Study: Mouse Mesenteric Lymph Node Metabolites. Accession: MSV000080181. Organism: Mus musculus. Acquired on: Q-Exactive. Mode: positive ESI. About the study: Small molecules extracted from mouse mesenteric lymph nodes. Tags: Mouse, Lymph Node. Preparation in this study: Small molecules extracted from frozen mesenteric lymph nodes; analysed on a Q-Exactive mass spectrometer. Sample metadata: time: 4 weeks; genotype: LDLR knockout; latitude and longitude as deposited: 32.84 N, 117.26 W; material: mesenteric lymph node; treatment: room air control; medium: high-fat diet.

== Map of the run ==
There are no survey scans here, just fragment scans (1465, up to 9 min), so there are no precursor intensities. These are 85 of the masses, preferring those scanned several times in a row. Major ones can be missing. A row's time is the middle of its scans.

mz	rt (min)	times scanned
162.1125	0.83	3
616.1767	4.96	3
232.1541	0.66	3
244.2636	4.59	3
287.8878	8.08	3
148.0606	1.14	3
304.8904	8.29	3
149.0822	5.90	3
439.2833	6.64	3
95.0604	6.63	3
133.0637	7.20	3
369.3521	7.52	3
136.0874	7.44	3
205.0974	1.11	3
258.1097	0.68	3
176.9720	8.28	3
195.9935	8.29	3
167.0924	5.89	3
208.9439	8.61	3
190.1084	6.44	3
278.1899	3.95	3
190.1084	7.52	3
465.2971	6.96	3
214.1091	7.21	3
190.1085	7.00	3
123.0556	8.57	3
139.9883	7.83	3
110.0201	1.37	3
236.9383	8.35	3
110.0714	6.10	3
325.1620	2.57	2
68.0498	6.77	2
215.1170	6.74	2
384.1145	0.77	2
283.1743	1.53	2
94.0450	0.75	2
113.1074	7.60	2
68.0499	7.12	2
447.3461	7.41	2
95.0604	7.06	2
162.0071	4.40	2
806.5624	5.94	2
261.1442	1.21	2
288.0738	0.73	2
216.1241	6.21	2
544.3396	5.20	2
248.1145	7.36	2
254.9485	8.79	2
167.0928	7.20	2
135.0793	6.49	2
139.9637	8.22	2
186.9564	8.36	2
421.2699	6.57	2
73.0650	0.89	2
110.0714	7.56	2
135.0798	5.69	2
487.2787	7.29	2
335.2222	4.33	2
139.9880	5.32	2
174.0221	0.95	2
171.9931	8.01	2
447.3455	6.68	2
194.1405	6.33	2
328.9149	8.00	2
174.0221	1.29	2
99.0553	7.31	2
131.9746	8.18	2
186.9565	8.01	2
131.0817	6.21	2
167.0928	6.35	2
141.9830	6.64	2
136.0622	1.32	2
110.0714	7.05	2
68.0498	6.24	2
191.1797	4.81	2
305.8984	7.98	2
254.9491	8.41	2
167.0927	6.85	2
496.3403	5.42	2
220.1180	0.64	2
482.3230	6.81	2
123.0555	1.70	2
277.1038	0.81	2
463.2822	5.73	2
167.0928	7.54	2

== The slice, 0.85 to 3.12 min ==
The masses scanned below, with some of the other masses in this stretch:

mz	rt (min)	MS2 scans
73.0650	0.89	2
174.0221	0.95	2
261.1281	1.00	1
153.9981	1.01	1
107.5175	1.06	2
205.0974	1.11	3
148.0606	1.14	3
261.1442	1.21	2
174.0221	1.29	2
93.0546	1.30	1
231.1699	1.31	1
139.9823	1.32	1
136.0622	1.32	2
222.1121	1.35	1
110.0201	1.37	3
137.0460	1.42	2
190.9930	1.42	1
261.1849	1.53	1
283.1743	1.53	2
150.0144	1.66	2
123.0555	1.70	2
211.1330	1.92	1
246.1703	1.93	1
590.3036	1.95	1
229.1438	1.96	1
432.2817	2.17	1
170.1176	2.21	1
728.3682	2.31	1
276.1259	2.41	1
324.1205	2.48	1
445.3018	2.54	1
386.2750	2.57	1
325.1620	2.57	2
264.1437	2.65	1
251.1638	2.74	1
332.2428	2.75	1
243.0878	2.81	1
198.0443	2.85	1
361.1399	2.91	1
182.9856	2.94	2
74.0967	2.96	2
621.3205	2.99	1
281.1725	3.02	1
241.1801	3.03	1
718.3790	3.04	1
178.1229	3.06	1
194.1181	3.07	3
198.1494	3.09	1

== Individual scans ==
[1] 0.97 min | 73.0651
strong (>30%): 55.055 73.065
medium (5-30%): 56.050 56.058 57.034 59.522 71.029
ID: Likely formula C4H8O ([M+H]+, ion C4H9O+).
Peaks:
- 73.065 = precursor
- 57.034 = C3H5O+ (CH4 lost)
- 55.055 = C4H7+ (H2O lost)
Structure candidates for C4H8O [M+H]+, most likely first:
- 2-methylpropanal, CC(C)C=O, p=0.39
- Butanone, CCC(C)=O, p=0.11
- none of these, p=0.50

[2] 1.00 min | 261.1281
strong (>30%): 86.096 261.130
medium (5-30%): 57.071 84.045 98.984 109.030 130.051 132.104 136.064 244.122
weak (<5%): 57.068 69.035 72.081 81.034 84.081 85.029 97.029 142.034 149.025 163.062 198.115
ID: Low-mass fragments fit 97.029 C5H5O2+, 86.096 C5H12N+, 85.029 C4H5O2+, 84.045 C4H6NO+, 81.034 C5H5O+, 57.071 C4H9+.

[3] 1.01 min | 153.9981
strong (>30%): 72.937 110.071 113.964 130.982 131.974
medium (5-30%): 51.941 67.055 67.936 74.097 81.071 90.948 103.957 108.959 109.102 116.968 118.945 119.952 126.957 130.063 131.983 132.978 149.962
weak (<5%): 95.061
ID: Reads as inorganic or metal-containing ion.

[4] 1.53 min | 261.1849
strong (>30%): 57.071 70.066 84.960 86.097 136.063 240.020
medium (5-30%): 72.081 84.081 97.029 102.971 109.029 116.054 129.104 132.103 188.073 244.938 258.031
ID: Low-mass fragments fit 109.029 C6H5O2+, 97.029 C5H5O2+, 86.097 C5H12N+, 84.081 C5H10N+, 72.081 C4H10N+, 70.066 C4H8N+, 57.071 C4H9+.

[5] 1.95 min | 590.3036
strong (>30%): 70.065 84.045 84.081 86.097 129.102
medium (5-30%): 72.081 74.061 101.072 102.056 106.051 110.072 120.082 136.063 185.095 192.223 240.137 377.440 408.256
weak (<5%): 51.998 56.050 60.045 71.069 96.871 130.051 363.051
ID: Ion formula probably C29H44N5O6S+. The call may need more than this one scan.
Peaks:
- 130.051 = C5H8NO3+
- 129.102 = C6H13N2O+
- 120.082 = C8H10N+
- 110.072 = C5H8N3+
- 106.051 = C3H8NO3+
- 102.056 = C4H8NO2+
- 101.072 = C4H9N2O+
- 86.097 = C5H12N+
- 84.081 = C5H10N+
- 84.045 = C4H6NO+
- 74.061 = C3H8NO+
- 72.081 = C4H10N+
- 70.065 = C4H8N+
- 60.045 = C2H6NO+
- 56.050 = C3H6N+

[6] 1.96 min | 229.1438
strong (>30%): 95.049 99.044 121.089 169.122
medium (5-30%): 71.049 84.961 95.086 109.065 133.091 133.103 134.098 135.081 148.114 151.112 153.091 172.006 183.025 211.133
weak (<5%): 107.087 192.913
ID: Likely formula C12H20O4 ([M+H]+, ion C12H21O4+).
Peaks:
- 211.133 = C12H19O3+ (H2O lost)
- 169.122 = C10H17O2+ (C2H4O2 lost)
- 153.091 = C9H13O2+ (C3H8O2 lost)
- 151.112 = C10H15O+ (C2H6O3 lost)
- 135.081 = C9H11O+
- 109.065 = C7H9O+
- 107.087 = C8H11+
- 99.044 = C5H7O2+
- 95.086 = C7H11+
- 95.049 = C6H7O+
- 71.049 = C4H7O+

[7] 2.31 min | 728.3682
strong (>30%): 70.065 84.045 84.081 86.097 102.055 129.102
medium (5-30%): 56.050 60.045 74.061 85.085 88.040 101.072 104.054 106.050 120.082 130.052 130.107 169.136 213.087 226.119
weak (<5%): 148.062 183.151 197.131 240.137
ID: Low-mass fragments fit 106.050 C3H8NO3+, 102.055 C4H8NO2+, 101.072 C4H9N2O+, 88.040 C3H6NO2+, 86.097 C5H12N+, 84.081 C5H10N+, 84.045 C4H6NO+, 74.061 C3H8NO+, 70.065 C4H8N+, 60.045 C2H6NO+, 56.050 C3H6N+.

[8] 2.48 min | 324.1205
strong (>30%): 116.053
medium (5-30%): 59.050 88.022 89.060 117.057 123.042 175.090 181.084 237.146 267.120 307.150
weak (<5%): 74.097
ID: Low-mass fragments fit 89.060 C4H9O2+, 59.050 C3H7O+.

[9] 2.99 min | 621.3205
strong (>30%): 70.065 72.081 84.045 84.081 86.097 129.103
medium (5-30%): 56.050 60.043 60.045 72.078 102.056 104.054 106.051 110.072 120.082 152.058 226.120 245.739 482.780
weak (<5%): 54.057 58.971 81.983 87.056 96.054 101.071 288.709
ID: Ion formula probably C29H45N6O9+. The call may need more than this one scan.
Peaks:
- 226.120 = C10H16N3O3+
- 129.103 = C6H13N2O+
- 110.072 = C5H8N3+
- 106.051 = C3H8NO3+
- 102.056 = C4H8NO2+
- 101.071 = C4H9N2O+
- 87.056 = C3H7N2O+
- 86.097 = C5H12N+
- 84.081 = C5H10N+
- 84.045 = C4H6NO+
- 72.081 = C4H10N+
- 70.065 = C4H8N+
- 60.045 = C2H6NO+
- 56.050 = C3H6N+

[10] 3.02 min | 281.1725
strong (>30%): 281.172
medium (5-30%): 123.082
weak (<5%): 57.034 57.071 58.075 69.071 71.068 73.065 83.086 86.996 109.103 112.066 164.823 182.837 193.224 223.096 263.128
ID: Low-mass fragments fit 83.086 C6H11+, 73.065 C4H9O+, 69.071 C5H9+, 57.071 C4H9+, 57.034 C3H5O+.

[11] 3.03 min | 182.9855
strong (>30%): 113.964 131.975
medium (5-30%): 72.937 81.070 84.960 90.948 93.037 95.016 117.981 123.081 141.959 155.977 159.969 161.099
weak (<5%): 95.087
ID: Reads as inorganic or metal-containing ion.

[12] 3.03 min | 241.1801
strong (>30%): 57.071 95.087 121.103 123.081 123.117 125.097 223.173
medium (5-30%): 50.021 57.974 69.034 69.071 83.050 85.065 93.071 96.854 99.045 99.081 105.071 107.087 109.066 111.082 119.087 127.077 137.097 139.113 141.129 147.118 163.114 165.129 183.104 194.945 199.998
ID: Likely formula C14H24O3 ([M+H]+, ion C14H25O3+).
Peaks:
- 141.129 = C9H17O+
- 137.097 = C9H13O+
- 127.077 = C7H11O2+
- 125.097 = C8H13O+
- 123.117 = C9H15+
- 123.081 = C8H11O+
- 111.082 = C7H11O+
- 109.066 = C7H9O+
- 107.087 = C8H11+
- 99.081 = C6H11O+
- 99.045 = C5H7O2+
- 95.087 = C7H11+
- 93.071 = C7H9+
- 85.065 = C5H9O+
- 83.050 = C5H7O+
- 69.071 = C5H9+
- 69.034 = C4H5O+
- 57.071 = C4H9+

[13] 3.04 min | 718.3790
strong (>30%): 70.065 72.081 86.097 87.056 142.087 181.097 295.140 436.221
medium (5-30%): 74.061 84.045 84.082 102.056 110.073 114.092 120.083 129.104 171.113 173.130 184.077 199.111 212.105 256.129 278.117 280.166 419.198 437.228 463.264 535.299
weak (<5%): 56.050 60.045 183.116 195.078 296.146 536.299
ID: Likely formula C34H51N7O10 ([M+H]+, ion C34H52N7O10+). This scan alone may not settle the call.
Peaks:
- 419.198 = C25H27N2O4+
- 280.166 = C14H22N3O3+
- 199.111 = C14H15O+
- 184.077 = C12H10NO+
- 183.116 = C14H15+
- 181.097 = C9H13N2O2+
- 173.130 = C8H17N2O2+
- 171.113 = C8H15N2O2+
- 142.087 = C7H12NO2+
- 114.092 = C6H12NO+
- 102.056 = C4H8NO2+
- 87.056 = C3H7N2O+
- 86.097 = C5H12N+
- 84.082 = C5H10N+
- 84.045 = C4H6NO+
- 74.061 = C3H8NO+
- 72.081 = C4H10N+
- 70.065 = C4H8N+
- 60.045 = C2H6NO+
- 56.050 = C3H6N+
Structure candidates for C34H51N7O10 [M+H]+, most likely first:
- CC(=O)NC(C(=O)NC(CC(N)=O)C(=O)N1CCCC1C(=O)NC(C(=O)NC(C(=O)NC(Cc1ccccc1)C(=O)O)C(C)C)C(C)O)C(C)C (in silico), p=0.13
- none of these, p=0.87

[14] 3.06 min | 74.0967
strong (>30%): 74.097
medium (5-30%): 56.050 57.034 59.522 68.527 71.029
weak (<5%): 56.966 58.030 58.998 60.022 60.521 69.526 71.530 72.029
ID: Ion formula probably C4H12N+.

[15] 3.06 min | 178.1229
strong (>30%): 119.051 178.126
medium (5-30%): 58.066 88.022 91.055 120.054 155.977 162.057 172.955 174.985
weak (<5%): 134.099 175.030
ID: Low-mass fragments fit 91.055 C7H7+, 58.066 C3H8N+.

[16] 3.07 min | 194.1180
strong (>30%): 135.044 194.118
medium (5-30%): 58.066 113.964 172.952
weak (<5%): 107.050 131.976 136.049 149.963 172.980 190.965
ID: Likely formula C11H15NO2 ([M+H]+, ion C11H16NO2+). This scan alone may not settle the call.
Peaks:
- 194.118 = precursor
- 135.044 = C8H7O2+ (C3H9N lost)
- 107.050 = C7H7O+ (C4H9NO lost)
- 58.066 = C3H8N+

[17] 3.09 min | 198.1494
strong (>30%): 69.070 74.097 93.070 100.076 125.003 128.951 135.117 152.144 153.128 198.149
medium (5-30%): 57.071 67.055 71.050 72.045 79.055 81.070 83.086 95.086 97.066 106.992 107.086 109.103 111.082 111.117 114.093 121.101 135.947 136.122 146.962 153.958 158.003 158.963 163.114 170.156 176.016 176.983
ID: Ion formula probably C11H20NO2+.
Peaks:
- 198.149 = precursor
- 153.128 = C10H17O+ (CH3NO lost)
- 152.144 = C10H18N+ (CH2O2 lost)
- 135.117 = C10H15+ (CH5NO2 lost)
- 121.101 = C9H13+ (C2H7NO2 lost)
- 111.117 = C8H15+ (C3H5NO2 lost)
- 111.082 = C7H11O+ (C4H9NO lost)
- 107.086 = C8H11+ (C3H9NO2 lost)
- 100.076 = C5H10NO+ (C6H10O lost)
- 97.066 = C6H9O+
- 95.086 = C7H11+
- 93.070 = C7H9+
- 83.086 = C6H11+
- 81.070 = C6H9+
- 79.055 = C6H7+
- 74.097 = C4H12N+
- 72.045 = C3H6NO+
- 71.050 = C4H7O+
- 69.070 = C5H9+
- 67.055 = C5H7+
- 57.071 = C4H9+

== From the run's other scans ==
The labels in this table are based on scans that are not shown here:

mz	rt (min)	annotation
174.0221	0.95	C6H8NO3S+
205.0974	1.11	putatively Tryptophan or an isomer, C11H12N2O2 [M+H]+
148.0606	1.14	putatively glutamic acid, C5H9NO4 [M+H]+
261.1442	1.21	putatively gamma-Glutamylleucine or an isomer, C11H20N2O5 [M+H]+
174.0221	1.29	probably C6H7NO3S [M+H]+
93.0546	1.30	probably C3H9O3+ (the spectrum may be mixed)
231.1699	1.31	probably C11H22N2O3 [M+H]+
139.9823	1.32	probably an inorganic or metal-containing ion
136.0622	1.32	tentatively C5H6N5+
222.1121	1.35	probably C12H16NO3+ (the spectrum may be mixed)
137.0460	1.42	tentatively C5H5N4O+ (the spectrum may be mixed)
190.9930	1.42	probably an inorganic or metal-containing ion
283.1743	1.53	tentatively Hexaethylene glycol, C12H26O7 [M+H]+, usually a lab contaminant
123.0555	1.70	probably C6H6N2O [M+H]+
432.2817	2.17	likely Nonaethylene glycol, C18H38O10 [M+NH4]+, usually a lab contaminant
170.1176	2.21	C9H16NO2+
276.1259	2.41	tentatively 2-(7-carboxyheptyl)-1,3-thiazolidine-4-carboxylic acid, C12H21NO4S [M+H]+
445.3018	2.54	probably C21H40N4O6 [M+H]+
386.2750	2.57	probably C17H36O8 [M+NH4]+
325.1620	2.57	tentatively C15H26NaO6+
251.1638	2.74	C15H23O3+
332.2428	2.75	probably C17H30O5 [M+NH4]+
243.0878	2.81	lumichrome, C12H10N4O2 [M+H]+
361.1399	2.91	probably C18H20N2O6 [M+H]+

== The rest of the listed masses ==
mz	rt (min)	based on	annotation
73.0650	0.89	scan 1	probably C4H8O [M+H]+
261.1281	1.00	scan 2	unlabelled
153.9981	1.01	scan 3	probably an inorganic or metal-containing ion
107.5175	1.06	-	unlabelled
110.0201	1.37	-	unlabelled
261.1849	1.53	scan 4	unlabelled
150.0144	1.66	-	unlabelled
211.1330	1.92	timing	probably [M+H-H2O]+ of the molecule that gives 229.1438 (C12H20O4)
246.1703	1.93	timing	probably [M+NH4]+ of the molecule that gives 229.1438 (C12H20O4)
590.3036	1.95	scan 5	tentatively C29H44N5O6S+
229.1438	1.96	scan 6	probably C12H20O4 [M+H]+
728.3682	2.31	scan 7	unlabelled
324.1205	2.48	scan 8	unlabelled
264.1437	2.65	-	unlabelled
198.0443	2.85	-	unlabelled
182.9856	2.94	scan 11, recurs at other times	probably an inorganic or metal-containing ion (perhaps background, or a peak's tail)
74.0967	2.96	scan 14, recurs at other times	tentatively C4H12N+ (perhaps background, or a peak's tail)
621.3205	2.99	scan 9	tentatively C29H45N6O9+
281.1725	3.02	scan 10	unlabelled
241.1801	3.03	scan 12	probably C14H24O3 [M+H]+
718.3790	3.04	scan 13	probably C34H51N7O10 [M+H]+
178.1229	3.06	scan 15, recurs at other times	unlabelled (perhaps background, or a peak's tail)
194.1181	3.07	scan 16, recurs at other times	probably C11H15NO2 [M+H]+ (perhaps background, or a peak's tail)
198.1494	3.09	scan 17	tentatively C11H20NO2+

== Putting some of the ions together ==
- At 1.96 min, 3 masses probably come from one molecule, C12H20O4: 229.1438 [M+H]+, 246.1703 [M+NH4]+ and 211.1330 [M+H-H2O]+.